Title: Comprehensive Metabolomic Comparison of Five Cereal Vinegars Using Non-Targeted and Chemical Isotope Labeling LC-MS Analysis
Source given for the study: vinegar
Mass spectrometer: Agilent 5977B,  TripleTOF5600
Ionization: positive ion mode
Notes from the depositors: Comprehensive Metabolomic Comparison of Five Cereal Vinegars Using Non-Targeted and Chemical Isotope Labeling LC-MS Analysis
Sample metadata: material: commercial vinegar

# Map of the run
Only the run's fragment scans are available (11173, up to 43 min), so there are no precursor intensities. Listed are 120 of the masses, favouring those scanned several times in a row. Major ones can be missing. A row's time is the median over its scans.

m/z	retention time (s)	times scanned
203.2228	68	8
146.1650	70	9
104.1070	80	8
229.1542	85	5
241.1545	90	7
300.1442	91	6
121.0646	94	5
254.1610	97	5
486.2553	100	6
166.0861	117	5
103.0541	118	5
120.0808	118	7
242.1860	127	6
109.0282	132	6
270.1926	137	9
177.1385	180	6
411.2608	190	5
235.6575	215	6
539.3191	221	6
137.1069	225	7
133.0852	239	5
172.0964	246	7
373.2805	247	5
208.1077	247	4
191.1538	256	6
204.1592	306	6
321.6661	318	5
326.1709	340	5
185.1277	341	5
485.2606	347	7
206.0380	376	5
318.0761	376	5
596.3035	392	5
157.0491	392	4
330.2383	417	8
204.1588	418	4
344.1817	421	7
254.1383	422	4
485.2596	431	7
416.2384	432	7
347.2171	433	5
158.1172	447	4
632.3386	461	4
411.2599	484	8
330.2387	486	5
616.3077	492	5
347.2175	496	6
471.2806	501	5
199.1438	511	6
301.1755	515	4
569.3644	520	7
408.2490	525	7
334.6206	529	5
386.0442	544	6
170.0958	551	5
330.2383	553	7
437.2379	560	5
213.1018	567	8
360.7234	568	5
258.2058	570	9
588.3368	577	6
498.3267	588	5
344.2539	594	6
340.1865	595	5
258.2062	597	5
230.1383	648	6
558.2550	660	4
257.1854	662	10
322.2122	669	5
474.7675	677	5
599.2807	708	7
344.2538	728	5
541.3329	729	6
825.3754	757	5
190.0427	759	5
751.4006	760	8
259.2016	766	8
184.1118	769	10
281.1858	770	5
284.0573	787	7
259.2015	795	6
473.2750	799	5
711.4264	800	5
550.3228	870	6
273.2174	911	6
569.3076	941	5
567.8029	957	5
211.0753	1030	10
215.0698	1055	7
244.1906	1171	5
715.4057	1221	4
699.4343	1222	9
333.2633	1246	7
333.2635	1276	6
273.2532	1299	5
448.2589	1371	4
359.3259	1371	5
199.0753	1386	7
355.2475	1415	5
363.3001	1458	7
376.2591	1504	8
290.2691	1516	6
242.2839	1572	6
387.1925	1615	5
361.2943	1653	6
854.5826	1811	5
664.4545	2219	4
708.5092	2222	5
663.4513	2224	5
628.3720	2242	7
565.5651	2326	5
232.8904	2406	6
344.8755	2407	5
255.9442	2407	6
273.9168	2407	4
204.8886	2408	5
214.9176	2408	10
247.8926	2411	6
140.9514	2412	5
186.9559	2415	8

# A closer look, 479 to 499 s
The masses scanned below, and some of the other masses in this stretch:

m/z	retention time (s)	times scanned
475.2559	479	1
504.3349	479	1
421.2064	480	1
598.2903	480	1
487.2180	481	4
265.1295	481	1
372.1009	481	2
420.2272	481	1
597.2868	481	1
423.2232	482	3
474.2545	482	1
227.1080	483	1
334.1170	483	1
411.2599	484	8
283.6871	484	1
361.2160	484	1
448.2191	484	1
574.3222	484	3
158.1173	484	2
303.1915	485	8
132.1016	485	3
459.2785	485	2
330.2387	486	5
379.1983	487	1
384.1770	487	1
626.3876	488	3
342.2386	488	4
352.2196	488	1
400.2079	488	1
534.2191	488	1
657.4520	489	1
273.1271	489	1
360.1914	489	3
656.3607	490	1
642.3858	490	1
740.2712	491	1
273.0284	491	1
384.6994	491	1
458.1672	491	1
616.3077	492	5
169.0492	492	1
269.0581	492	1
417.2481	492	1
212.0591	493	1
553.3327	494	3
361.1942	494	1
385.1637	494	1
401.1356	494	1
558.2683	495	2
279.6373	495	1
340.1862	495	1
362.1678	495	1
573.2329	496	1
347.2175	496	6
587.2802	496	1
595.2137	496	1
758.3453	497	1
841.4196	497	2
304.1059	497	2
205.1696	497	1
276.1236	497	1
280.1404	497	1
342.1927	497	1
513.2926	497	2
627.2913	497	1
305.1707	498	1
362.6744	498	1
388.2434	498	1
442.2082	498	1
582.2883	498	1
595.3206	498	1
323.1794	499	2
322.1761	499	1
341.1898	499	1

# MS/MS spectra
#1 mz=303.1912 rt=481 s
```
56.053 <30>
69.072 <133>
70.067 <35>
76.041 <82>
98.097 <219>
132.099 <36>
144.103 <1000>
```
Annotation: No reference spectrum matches. Tentative formulas, best first: C14H27N2O5+ 0.54. The first would be C14H26N2O5 as [M+H]+. If C14H27N2O5+: fragments: 144.103 C7H14NO2+, 98.097 C6H12N+.

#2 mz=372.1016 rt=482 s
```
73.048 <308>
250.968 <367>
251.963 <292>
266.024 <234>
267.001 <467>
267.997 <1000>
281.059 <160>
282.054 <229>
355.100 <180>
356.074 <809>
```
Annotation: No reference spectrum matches. No confident formula.

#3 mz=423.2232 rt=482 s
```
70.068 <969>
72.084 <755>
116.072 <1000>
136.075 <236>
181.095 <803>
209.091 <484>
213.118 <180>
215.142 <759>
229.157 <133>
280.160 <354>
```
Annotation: C20H31N4O6+; most likely C20H30N4O6 as [M+H]+. No structure assigned.

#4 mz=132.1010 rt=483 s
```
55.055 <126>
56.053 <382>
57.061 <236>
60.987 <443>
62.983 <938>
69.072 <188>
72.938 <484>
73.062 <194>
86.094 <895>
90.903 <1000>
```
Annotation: Ion formula C6H14NO2+; adduct and structure open. Much of the strong signal is not assigned to this ion.

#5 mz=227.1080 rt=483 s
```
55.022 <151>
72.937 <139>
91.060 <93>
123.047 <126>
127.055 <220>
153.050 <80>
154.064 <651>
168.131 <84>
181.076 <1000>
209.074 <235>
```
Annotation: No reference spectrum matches. No confident formula. Small ions: 127.055 C10H7+.

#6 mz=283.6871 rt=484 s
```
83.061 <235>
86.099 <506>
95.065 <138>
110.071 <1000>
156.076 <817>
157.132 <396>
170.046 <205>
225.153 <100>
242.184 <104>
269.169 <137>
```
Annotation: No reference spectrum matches. No confident formula. Small ions: 83.061 C4H7N2+.

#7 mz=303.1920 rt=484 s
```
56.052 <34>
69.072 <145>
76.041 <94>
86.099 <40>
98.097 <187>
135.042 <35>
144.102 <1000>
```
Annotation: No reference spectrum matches. Tentative formulas, best first: C14H27N2O5+ 0.10. Small ions: 98.097 C6H12N+.

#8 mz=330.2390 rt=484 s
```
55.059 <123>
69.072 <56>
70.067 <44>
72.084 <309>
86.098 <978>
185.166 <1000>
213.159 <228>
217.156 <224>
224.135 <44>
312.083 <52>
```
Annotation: C16H32N3O4+; most likely C16H31N3O4 as [M+H]+. No structure assigned.
Peak formulas, by exact mass:
  m/z 86.098 C5H12N+
  m/z 185.166 C10H21N2O+
  m/z 213.159 C11H21N2O2+
  m/z 217.156 C10H21N2O3+
Chance of each structure for C16H31N3O4 [M+H]+:
  Leu-Val-Val, CC(C)CC(N)C(=O)NC(C(=O)NC(C(=O)O)C(C)C)C(C)C: 0.11
  Ile-Val-Val, CCC(C)C(N)C(=O)NC(C(=O)NC(C(=O)O)C(C)C)C(C)C: 0.05
  Val-Ile-Val, CCC(C)C(NC(=O)C(N)C(C)C)C(=O)NC(C(=O)O)C(C)C: 0.05
  Val-Leu-Val, CC(C)CC(NC(=O)C(N)C(C)C)C(=O)NC(C(=O)O)C(C)C: 0.03
  not listed: 0.76

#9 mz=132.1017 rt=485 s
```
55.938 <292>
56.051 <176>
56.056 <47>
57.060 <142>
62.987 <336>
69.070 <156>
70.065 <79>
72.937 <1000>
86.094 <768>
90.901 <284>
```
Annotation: Ion formula C6H14NO2+; adduct and structure open. Much of the strong signal is not assigned to this ion.

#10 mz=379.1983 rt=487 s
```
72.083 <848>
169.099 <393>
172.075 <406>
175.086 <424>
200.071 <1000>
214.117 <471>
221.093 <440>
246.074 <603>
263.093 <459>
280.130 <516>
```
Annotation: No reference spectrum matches. No confident formula.

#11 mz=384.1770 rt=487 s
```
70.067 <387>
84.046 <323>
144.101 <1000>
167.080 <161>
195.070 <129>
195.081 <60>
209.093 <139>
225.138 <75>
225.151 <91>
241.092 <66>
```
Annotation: Ion formula probably C17H26N3O7+.
Peak formulas, by exact mass:
  m/z 84.046 C4H6NO+
  m/z 144.101 C7H14NO2+
  m/z 195.081 C14H11O+
  m/z 209.093 C10H13N2O3+
  m/z 225.138 C15H17N2+

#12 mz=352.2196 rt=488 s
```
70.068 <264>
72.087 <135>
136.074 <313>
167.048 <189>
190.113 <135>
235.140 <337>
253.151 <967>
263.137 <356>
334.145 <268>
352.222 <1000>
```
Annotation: Comes out with scan 8, and the two masses fit one molecule, C16H31N3O4, as [M+H]+ there and [M+Na]+ here. So this ion is probably C16H31N3NaO4+.

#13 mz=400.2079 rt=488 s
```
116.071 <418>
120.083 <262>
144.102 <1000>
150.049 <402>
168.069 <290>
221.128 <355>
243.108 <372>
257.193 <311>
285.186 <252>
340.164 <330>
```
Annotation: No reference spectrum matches. Tentative formulas, best first: C19H34N3O2S2+ 0.09. Small ions: 116.071 C5H10NO2+.

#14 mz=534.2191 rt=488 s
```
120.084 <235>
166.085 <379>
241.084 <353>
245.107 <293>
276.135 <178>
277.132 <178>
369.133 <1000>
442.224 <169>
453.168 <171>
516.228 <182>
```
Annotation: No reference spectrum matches. Tentative formulas, best first: C27H33N3NaO7+ 0.19.

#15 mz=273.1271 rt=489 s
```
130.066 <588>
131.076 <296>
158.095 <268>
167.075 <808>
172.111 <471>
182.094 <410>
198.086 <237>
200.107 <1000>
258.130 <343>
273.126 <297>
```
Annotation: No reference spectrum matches. No confident formula.

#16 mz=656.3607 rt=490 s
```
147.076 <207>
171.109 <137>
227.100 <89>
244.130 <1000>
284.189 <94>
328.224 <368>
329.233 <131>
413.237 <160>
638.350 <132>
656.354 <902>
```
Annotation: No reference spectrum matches. No confident formula. Neutral losses: H2O to 638.350. Small ions: 147.076 C5H11N2O3+.

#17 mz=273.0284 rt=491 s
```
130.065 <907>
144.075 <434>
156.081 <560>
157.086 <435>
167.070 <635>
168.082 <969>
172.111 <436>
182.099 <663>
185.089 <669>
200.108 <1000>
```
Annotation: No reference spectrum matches. No confident formula.

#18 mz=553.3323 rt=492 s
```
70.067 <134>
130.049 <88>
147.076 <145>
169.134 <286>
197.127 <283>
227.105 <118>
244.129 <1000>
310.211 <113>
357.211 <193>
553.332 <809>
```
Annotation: C26H45N6O7+; most likely C26H44N6O7 as [M+H]+. No structure assigned.
Peak formulas, by exact mass:
  m/z 147.076 C5H11N2O3+
  m/z 169.134 C9H17N2O+
  m/z 197.127 C8H15N5O+•
  m/z 244.129 C10H18N3O4+
  m/z 553.332 C26H45N6O7+ precursor

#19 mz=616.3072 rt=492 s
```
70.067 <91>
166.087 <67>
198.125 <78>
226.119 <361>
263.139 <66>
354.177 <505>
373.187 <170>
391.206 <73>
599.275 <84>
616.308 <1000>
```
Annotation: [M+H]+ of C29H41N7O8; a weak lead is NC(=O)CCC(NC(=O)C1CCCN1)C(=O)NC(CCC(N)=O)C(=O)N1CCCC1C(=O)NC(Cc1ccccc1)C(=O)O or something close to it. Class: Polypeptides.
Peak formulas, by exact mass:
  m/z 166.087 C9H12NO2+
  m/z 226.119 C10H16N3O3+
  m/z 263.139 C14H19N2O3+
  m/z 354.177 C15H24N5O5+
  m/z 391.206 C17H31N2O8+
  m/z 616.308 C29H42N7O8+ precursor
Chance of each structure for C29H41N7O8 [M+H]+:
  NC(=O)CCC(NC(=O)C1CCCN1)C(=O)NC(CCC(N)=O)C(=O)N1CCCC1C(=O)NC(Cc1ccccc1)C(=O)O: 0.33
  not listed: 0.67

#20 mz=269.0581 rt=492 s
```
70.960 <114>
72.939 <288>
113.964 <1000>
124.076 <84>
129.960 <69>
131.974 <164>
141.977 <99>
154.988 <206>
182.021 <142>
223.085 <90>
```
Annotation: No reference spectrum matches. Tentative formulas, best first: C11H13N2O4S+ 0.23.

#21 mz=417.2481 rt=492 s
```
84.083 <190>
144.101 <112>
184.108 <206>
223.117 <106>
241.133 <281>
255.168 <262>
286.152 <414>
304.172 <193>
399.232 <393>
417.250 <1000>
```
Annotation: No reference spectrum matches. No confident formula.

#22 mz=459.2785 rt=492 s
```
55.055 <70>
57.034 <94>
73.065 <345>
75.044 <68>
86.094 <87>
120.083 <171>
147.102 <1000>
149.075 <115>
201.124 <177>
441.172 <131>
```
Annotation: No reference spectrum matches. No confident formula. Small ions: 147.102 C7H15O3+, 75.044 C3H7O2+, 57.034 C3H5O+, 55.055 C4H7+.

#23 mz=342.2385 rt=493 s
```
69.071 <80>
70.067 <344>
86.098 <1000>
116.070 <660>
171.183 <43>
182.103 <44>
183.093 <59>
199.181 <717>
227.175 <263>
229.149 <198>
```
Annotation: [M+H]+ of C17H31N3O4; a weak lead is Ile-Ile-Pro, CCC(C)C(N)C(=O)NC(C(=O)N1CCCC1C(=O)O)C(C)CC or something close to it.
Peak formulas, by exact mass:
  m/z 86.098 C5H12N+
  m/z 116.070 C5H10NO2+
  m/z 199.181 C11H23N2O+
  m/z 227.175 C12H23N2O2+
Chance of each structure for C17H31N3O4 [M+H]+:
  Ile-Ile-Pro, CCC(C)C(N)C(=O)NC(C(=O)N1CCCC1C(=O)O)C(C)CC: 0.17
  Ile-Leu-Pro, CCC(C)C(N)C(=O)NC(CC(C)C)C(=O)N1CCCC1C(=O)O: 0.08
  Leu-Ile-Pro, CCC(C)C(NC(=O)C(N)CC(C)C)C(=O)N1CCCC1C(=O)O: 0.05
  Leu-Leu-Pro, CC(C)CC(N)C(=O)NC(CC(C)C)C(=O)N1CCCC1C(=O)O: 0.05
  not listed: 0.65

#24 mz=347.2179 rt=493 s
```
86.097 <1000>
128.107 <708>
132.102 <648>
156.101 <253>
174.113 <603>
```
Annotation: Ion formula C16H31N2O6+; adduct and structure open. Class: Carboxylic acids and derivatives.
Peak formulas, by exact mass:
  m/z 86.097 C5H12N+
  m/z 128.107 C7H14NO+
  m/z 132.102 C6H14NO2+
  m/z 156.101 C8H14NO2+
  m/z 174.113 C8H16NO3+

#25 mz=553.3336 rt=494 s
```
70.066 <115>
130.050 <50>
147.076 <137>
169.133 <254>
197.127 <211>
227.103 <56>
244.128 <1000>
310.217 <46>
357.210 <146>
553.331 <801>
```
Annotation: C26H45N6O7+; most likely C26H44N6O7 as [M+H]+. No structure assigned. Class: Polypeptides.
Peak formulas, by exact mass:
  m/z 70.066 C4H8N+
  m/z 130.050 C5H8NO3+
  m/z 147.076 C5H11N2O3+
  m/z 169.133 C9H17N2O+
  m/z 197.127 C8H15N5O+•
  m/z 244.128 C10H18N3O4+
  m/z 310.217 C21H28NO+
  m/z 357.210 C11H29N6O7+
  m/z 553.331 C26H45N6O7+ precursor

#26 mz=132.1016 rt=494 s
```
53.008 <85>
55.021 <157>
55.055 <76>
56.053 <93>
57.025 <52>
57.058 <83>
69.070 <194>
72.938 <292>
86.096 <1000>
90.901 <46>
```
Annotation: C6H14NO2+; most likely C6H13NO2 as [M+H]+. No structure assigned.
Peak formulas, by exact mass:
  m/z 55.055 C4H7+ loss of C2H7NO2
  m/z 69.070 C5H9+ loss of CH5NO2
  m/z 86.096 C5H12N+ loss of CH2O2
Chance of each structure for C6H13NO2 [M+H]+:
  Isoleucine, CCC(C)C(N)C(=O)O: 0.31
  Leucine, CC(C)CC(N)C(=O)O: 0.07
  not listed: 0.62

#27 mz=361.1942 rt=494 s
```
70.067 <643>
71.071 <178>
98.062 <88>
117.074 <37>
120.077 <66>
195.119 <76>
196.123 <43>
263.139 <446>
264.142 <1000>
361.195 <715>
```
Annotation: Ion formula C19H26N3O4+; adduct and structure open. The selected precursor is its M+1 isotope peak.

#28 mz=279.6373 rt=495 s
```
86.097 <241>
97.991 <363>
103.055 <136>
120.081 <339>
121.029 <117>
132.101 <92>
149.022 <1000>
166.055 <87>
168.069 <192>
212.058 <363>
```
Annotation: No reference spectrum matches. No confident formula.

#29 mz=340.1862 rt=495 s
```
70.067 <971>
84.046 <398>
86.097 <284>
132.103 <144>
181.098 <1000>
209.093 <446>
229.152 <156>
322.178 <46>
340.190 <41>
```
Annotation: Ion formula probably C16H26N3O5+. This ion alone may not settle the call.
Peak formulas, by exact mass:
  m/z 86.097 C5H12N+
  m/z 181.098 C9H13N2O2+
  m/z 209.093 C10H13N2O3+
  m/z 322.178 C16H24N3O4+ loss of H2O
  m/z 340.190 C16H26N3O5+ precursor

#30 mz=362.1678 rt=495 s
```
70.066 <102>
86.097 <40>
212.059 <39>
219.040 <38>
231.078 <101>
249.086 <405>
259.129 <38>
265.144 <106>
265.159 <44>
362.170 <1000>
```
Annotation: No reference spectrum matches. No confident formula. Small ions: 86.097 C5H12N+, 70.066 C4H8N+. Commonly read as 70.066 (proline immonium), though other structures fit.

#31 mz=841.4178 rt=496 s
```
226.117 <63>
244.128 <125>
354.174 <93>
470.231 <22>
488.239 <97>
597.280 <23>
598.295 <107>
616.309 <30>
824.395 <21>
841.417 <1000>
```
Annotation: Ion formula probably C39H57N10O11+.
Peak formulas, by exact mass:
  m/z 824.395 C39H54N9O11+ loss of NH3
  m/z 841.417 C39H57N10O11+ precursor
Chance of each structure for C39H56N10O11 [M+H]+:
  NC(=O)CCC(NC(=O)C1CCCN1C(=O)C(Cc1ccccc1)NC(=O)C1CCCN1C(=O)C(CCC(N)=O)NC(=O)C(CCC(N)=O)NC(=O)C1CCCN1)C(=O)O: 0.34
  not listed: 0.66

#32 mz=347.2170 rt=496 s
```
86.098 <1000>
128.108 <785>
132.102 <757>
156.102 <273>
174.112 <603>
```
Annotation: Ion formula C16H31N2O6+; adduct and structure open. Class: Carboxylic acids and derivatives.
Peak formulas, by exact mass:
  m/z 86.098 C5H12N+
  m/z 128.108 C7H14NO+
  m/z 132.102 C6H14NO2+
  m/z 156.102 C8H14NO2+
  m/z 174.112 C8H16NO3+

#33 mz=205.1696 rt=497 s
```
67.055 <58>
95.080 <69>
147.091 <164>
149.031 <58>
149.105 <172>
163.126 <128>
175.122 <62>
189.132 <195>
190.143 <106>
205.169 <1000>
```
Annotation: Ion formula probably C13H21N2+. The call may need more than this one scan.

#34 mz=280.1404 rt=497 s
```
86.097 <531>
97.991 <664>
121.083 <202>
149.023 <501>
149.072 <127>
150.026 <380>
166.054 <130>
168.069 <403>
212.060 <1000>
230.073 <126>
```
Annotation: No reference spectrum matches. No confident formula. Small ions: 86.097 C5H12N+. Commonly read as 86.097 (leucine or isoleucine immonium), though other structures fit.

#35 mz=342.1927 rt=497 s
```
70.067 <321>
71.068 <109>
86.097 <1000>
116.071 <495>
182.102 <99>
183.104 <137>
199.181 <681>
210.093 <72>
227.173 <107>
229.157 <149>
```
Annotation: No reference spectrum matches. No confident formula. Small ions: 116.071 C5H10NO2+, 86.097 C5H12N+. Commonly read as 86.097 (leucine or isoleucine immonium), though other structures fit.

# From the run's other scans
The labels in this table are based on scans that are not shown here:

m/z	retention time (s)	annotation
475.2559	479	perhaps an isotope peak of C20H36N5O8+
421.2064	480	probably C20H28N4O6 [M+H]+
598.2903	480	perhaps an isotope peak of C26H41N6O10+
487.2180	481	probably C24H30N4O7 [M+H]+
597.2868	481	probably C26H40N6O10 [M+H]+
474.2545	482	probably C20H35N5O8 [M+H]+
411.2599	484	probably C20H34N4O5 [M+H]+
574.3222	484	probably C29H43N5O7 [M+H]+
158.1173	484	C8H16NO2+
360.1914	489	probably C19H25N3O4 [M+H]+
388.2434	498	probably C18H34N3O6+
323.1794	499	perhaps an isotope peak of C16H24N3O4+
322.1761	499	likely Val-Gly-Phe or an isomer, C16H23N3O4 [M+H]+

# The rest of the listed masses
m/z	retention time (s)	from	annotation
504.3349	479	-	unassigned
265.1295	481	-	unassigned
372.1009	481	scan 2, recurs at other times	unassigned (perhaps background, or a peak's tail)
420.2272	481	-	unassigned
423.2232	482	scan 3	probably C20H30N4O6 [M+H]+
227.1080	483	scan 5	unassigned
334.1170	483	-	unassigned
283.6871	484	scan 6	unassigned
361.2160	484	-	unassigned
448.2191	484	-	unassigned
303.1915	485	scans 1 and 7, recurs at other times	unassigned (perhaps background, or a peak's tail)
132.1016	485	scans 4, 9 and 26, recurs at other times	probably C6H13NO2 [M+H]+ (perhaps background, or a peak's tail)
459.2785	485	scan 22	unassigned
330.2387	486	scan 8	probably C16H31N3O4 [M+H]+
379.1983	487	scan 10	unassigned
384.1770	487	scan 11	tentatively C17H26N3O7+
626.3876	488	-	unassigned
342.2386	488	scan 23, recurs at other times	tentatively Ile-Ile-Pro or an isomer, C17H31N3O4 [M+H]+ (perhaps background, or a peak's tail)
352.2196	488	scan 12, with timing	probably [M+Na]+ of the molecule that gives 330.2387 (C16H31N3O4)
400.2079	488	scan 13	unassigned
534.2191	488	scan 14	unassigned
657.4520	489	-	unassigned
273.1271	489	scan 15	unassigned
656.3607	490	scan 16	unassigned
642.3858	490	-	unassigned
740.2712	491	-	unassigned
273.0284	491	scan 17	unassigned
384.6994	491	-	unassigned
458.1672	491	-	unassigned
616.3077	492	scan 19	tentatively NC(=O)CCC(NC(=O)C1CCCN1)C(=O)NC(CCC(N)=O)C(=O)N1CCCC1C(=O)NC(Cc1ccccc1)C(=O)O or an isomer, C29H41N7O8 [M+H]+
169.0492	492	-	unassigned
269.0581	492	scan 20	unassigned
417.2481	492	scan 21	unassigned
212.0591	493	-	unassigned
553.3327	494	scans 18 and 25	probably C26H44N6O7 [M+H]+
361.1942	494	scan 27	perhaps an isotope peak of C19H26N3O4+
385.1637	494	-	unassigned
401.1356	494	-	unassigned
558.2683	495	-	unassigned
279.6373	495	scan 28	unassigned
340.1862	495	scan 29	tentatively C16H26N3O5+
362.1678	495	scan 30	unassigned
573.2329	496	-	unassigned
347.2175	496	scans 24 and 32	C16H31N2O6+
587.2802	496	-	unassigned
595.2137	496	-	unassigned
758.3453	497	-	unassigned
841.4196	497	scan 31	tentatively C39H57N10O11+
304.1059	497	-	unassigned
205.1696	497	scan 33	tentatively C13H21N2+
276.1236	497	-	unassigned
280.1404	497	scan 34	unassigned
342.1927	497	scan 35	unassigned
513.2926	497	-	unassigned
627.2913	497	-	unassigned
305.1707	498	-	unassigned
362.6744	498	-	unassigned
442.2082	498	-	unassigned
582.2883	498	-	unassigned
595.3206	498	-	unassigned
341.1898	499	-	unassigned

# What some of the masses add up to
- At 486 s, 2 masses probably come from one molecule, C16H31N3O4: 330.2387 [M+H]+ and 352.2196 [M+Na]+.